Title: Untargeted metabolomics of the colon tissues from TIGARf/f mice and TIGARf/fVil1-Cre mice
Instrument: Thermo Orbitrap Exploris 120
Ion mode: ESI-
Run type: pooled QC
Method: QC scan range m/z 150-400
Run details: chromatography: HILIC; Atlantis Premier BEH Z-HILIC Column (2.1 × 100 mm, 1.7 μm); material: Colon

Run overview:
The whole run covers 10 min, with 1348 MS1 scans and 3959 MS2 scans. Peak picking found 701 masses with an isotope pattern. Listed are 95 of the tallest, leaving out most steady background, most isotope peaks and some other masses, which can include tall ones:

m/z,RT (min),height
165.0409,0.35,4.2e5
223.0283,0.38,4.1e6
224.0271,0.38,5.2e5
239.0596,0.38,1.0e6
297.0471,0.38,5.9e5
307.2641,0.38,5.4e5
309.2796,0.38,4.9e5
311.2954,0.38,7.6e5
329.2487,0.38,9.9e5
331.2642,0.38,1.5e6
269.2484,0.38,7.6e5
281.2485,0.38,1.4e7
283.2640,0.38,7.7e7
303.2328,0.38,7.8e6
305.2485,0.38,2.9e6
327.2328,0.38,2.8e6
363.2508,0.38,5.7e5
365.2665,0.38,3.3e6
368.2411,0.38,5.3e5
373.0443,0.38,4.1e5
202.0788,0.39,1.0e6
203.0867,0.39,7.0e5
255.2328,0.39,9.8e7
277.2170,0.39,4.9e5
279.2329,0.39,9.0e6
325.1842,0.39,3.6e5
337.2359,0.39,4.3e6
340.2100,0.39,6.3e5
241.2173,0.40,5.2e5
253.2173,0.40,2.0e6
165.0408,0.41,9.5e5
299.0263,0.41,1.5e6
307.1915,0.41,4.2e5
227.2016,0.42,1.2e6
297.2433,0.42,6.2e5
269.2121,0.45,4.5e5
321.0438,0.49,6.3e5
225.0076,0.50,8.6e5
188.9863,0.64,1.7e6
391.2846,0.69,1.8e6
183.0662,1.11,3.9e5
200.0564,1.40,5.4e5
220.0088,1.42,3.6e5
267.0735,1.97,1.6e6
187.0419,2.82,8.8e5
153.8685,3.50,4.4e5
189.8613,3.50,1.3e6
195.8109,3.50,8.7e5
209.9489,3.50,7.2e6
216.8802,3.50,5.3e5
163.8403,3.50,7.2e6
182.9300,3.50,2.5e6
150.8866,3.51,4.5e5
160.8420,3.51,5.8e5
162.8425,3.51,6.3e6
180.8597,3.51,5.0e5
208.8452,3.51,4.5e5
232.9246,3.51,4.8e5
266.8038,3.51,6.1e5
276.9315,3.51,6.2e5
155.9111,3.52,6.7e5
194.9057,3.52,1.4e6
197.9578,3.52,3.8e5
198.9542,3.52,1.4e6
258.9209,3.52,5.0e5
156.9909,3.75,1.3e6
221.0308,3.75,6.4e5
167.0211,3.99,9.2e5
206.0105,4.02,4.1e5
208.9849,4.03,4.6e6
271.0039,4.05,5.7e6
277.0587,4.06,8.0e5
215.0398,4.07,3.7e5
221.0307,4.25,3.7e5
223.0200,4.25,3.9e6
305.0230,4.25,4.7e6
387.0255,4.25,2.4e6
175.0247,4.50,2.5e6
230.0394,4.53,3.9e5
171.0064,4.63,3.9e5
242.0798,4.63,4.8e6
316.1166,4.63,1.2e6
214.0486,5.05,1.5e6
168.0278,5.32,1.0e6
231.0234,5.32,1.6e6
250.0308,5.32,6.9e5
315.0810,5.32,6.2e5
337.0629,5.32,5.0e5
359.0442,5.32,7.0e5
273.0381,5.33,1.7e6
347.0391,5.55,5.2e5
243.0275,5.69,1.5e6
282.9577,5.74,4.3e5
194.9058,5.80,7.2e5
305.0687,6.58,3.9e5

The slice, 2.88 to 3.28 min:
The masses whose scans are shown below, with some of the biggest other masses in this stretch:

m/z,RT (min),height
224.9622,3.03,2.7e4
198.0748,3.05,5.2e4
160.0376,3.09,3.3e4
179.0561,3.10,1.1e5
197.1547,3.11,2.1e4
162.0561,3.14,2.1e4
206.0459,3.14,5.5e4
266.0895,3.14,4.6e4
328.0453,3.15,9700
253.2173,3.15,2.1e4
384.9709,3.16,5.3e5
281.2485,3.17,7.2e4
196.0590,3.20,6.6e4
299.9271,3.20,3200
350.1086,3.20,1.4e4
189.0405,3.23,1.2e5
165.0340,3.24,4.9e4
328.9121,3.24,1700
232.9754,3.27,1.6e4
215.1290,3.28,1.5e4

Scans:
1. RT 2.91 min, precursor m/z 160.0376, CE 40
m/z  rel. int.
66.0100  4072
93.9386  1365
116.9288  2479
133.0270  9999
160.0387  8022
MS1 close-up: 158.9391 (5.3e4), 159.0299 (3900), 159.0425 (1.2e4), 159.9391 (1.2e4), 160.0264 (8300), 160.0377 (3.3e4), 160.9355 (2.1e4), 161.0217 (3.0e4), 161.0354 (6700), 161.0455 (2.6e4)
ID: C5H2N7-; most likely C5H3N7 as [M-H]-. No structure assigned.
Candidates for C5H3N7 [M-H]-, with the chance of each: N#CNc1nc(N)nc(C#N)n1 (in silico) (0.06) | N#Cc1nc(-n2cnnc2)n[nH]1 (in silico) (0.05) | not listed (0.89)

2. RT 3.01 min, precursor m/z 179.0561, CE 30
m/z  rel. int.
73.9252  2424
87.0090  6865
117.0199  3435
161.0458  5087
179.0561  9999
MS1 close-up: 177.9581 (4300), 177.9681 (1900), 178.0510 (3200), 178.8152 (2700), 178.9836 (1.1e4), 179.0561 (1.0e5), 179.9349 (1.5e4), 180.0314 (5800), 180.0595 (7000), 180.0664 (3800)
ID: [M-H]- of C6H12O6; a weak lead is myo-Inositol, OC1C(O)C(O)C(O)C(O)C1O or something close to it.
Candidates for C6H12O6 [M-H]-, with the chance of each: myo-Inositol, OC1C(O)C(O)C(O)C(O)C1O (0.37) | not listed (0.63)
Peak formulas, by exact mass: m/z 87.0090 C3H3O3- (C3H8O3 lost) | m/z 117.0199 C4H5O4- (C2H6O2 lost) | m/z 161.0458 C6H9O5- (H2O lost) | m/z 179.0561 C6H11O6- precursor

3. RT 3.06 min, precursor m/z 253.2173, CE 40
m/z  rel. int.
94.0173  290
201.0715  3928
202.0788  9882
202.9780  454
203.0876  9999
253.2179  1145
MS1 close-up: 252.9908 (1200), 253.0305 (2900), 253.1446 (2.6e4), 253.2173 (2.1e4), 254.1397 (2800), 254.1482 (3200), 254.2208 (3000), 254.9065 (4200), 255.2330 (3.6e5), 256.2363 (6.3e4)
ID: C16H29O2-; most likely C16H30O2 as [M-H]-. No structure assigned. Much of the strong signal is not assigned to this ion. The spectrum may be mixed.

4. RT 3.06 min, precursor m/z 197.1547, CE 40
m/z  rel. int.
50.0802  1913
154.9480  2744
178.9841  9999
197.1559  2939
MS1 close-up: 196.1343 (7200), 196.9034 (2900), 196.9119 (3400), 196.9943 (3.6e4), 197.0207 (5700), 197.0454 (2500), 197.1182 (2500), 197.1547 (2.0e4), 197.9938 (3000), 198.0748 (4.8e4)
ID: Ion formula C12H21O2-; adduct and structure open. Much of the strong signal is not assigned to this ion. The spectrum may be mixed.

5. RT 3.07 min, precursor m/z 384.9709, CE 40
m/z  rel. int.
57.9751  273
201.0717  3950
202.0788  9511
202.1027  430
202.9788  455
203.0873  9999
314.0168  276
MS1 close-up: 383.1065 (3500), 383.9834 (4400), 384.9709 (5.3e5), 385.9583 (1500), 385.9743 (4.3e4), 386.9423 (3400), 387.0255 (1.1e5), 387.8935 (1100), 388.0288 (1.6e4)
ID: Ranked ion formulas (unconfirmed): C16H11Cl2O5S-, score 0.20. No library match.

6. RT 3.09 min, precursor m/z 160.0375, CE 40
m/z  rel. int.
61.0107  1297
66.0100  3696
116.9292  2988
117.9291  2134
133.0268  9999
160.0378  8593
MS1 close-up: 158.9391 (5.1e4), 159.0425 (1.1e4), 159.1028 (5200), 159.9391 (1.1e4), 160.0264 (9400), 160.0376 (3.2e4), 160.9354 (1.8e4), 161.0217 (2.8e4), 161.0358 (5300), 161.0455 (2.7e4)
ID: C5H2N7-; most likely C5H3N7 as [M-H]-. No structure assigned.
Candidates for C5H3N7 [M-H]-, with the chance of each: N#CNc1nc(N)nc(C#N)n1 (in silico) (0.06) | N#Cc1nc(-n2cnnc2)n[nH]1 (in silico) (0.05) | not listed (0.89)

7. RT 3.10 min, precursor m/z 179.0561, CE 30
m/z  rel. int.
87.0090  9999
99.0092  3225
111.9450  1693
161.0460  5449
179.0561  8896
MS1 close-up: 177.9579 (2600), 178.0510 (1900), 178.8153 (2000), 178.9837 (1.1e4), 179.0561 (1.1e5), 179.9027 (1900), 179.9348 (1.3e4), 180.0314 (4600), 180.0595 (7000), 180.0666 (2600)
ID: C6H11O6-; most likely C6H12O6 as [M-H]-. No structure assigned.
Candidates for C6H12O6 [M-H]-, with the chance of each: myo-Inositol, OC1C(O)C(O)C(O)C(O)C1O (0.34) | not listed (0.66)
Peak formulas, by exact mass: m/z 87.0090 C3H3O3- (C3H8O3 lost) | m/z 99.0092 C4H3O3- | m/z 161.0460 C6H9O5- (H2O lost) | m/z 179.0561 C6H11O6- precursor

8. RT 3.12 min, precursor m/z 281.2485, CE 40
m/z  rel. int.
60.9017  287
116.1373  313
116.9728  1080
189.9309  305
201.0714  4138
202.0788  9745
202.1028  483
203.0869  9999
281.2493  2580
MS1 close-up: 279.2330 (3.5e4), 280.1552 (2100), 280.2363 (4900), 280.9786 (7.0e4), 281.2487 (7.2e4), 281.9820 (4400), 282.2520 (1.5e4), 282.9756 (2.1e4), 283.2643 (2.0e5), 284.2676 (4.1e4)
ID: Ion formula C18H33O2-; adduct and structure open. Much of the strong signal is not assigned to this ion. The spectrum may be mixed.

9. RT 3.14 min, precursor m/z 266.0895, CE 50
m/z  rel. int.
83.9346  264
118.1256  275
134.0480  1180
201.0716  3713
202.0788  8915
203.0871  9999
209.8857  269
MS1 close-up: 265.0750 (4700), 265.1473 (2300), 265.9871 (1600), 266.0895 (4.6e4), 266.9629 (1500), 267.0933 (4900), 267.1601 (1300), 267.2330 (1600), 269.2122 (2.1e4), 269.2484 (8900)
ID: Best ion formula, uncertain: C10H12N5O4-. Much of the strong signal is not assigned to this ion.

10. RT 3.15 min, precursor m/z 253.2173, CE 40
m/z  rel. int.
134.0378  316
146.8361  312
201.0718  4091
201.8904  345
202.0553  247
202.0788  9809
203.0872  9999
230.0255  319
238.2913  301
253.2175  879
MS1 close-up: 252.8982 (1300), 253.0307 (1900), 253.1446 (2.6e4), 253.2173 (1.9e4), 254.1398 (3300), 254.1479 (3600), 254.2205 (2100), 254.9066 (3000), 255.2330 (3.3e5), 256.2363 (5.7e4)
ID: C16H29O2-; most likely C16H30O2 as [M-H]-. No structure assigned. Much of the strong signal is not assigned to this ion. The spectrum may be mixed.

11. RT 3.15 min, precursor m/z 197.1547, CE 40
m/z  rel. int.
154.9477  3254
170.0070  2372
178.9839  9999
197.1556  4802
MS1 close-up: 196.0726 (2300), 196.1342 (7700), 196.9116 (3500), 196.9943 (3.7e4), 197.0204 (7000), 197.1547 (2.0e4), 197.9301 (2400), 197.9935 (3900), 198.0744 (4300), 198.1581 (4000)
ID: Ion formula C12H21O2-; adduct and structure open. Much of the strong signal is not assigned to this ion. The spectrum may be mixed.

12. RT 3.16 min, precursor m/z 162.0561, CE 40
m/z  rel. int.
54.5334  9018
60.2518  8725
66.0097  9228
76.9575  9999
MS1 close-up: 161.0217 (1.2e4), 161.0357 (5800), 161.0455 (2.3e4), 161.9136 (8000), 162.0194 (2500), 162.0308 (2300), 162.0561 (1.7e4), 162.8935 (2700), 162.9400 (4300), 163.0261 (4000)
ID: Best ion formula, uncertain: C9H8NO2-. This ion alone may not settle the call. Much of the strong signal is not assigned to this ion. The spectrum may be mixed.

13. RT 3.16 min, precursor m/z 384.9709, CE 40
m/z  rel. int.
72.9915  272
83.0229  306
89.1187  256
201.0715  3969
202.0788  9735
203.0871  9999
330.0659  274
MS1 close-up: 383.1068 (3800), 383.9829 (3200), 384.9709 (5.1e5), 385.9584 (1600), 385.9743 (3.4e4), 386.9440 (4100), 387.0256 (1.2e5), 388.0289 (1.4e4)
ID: Ranked ion formulas (unconfirmed): C16H11Cl2O5S-, score 0.19. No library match.

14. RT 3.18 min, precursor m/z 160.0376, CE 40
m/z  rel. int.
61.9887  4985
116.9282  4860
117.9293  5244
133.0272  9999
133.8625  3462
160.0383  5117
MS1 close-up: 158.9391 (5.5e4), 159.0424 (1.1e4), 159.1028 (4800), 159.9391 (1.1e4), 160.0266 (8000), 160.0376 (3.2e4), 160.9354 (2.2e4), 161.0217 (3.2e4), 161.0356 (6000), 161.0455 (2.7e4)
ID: Ion formula C5H2N7-; adduct and structure open. This scan alone may not settle the call. Much of the strong signal is not assigned to this ion.

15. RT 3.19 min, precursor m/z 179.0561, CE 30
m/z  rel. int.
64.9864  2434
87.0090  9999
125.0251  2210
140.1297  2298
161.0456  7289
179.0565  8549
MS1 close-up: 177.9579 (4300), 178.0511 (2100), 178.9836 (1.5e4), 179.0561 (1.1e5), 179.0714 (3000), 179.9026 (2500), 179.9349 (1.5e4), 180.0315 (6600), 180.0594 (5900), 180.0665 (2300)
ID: C6H11O6-; most likely C6H12O6 as [M-H]-. No structure assigned.
Candidates for C6H12O6 [M-H]-, with the chance of each: myo-Inositol, OC1C(O)C(O)C(O)C(O)C1O (0.37) | not listed (0.63)
Peak formulas, by exact mass: m/z 87.0090 C3H3O3- (C3H8O3 lost) | m/z 125.0251 C6H5O3- (3 H2O lost) | m/z 161.0456 C6H9O5- (H2O lost) | m/z 179.0565 C6H11O6- precursor

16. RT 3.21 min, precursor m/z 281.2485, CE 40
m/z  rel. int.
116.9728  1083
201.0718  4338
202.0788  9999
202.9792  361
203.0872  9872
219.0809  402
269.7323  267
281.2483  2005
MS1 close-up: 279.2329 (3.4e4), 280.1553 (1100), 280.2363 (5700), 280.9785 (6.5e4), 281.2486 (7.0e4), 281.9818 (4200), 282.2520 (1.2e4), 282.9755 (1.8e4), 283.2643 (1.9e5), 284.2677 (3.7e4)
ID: Ion formula C18H33O2-; adduct and structure open. Much of the strong signal is not assigned to this ion.

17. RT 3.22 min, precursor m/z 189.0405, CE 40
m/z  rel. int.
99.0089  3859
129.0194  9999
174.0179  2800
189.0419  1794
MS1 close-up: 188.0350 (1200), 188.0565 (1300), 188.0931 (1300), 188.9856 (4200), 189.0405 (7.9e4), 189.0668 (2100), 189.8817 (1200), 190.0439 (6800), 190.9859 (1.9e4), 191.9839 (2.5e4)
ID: Ion formula C7H9O6-; adduct and structure open.
Peak formulas, by exact mass: m/z 99.0089 C4H3O3- (C3H6O3 lost) | m/z 129.0194 C5H5O4- (C2H4O2 lost) | m/z 174.0179 C6H6O6-• | m/z 189.0419 C7H9O6- precursor

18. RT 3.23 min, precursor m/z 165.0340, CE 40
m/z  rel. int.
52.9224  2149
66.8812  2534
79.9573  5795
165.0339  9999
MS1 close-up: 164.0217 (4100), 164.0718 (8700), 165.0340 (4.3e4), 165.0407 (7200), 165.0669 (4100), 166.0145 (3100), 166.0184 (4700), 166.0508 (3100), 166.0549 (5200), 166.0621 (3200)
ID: C4H9N2O3S-; most likely C4H10N2O3S as [M-H]-. No structure assigned.

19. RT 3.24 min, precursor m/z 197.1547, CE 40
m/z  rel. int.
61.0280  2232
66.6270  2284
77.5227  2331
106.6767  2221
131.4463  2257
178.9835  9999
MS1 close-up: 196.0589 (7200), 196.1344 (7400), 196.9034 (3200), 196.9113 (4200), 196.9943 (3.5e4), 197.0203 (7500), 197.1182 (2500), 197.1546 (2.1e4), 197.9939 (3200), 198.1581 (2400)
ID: Ion formula C12H21O2-; adduct and structure open. This scan alone may not settle the call. Much of the strong signal is not assigned to this ion. The spectrum may be mixed.

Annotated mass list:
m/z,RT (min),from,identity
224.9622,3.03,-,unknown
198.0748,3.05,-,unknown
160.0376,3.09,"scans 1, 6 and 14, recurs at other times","probably C5H3N7 [M-H]- (perhaps background, or a peak's tail)"
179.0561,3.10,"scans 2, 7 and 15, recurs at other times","tentatively myo-Inositol or an isomer, C6H12O6 [M-H]- (perhaps background, or a peak's tail)"
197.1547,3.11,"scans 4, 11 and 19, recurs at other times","probably C12H21O2- (the spectrum may be mixed) (perhaps background, or a peak's tail)"
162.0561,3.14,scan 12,tentatively C9H8NO2- (the spectrum may be mixed)
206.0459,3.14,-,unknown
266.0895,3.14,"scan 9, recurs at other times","tentatively C10H12N5O4- (the spectrum may be mixed) (perhaps background, or a peak's tail)"
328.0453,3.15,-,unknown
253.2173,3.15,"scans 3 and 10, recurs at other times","probably C16H30O2 [M-H]- (the spectrum may be mixed) (perhaps background, or a peak's tail)"
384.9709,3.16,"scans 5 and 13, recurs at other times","unknown (perhaps background, or a peak's tail)"
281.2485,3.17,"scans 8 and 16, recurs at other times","probably C18H33O2- (the spectrum may be mixed) (perhaps background, or a peak's tail)"
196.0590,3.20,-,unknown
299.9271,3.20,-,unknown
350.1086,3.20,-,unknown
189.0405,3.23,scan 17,C7H9O6-
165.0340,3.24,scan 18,probably C4H10N2O3S [M-H]-
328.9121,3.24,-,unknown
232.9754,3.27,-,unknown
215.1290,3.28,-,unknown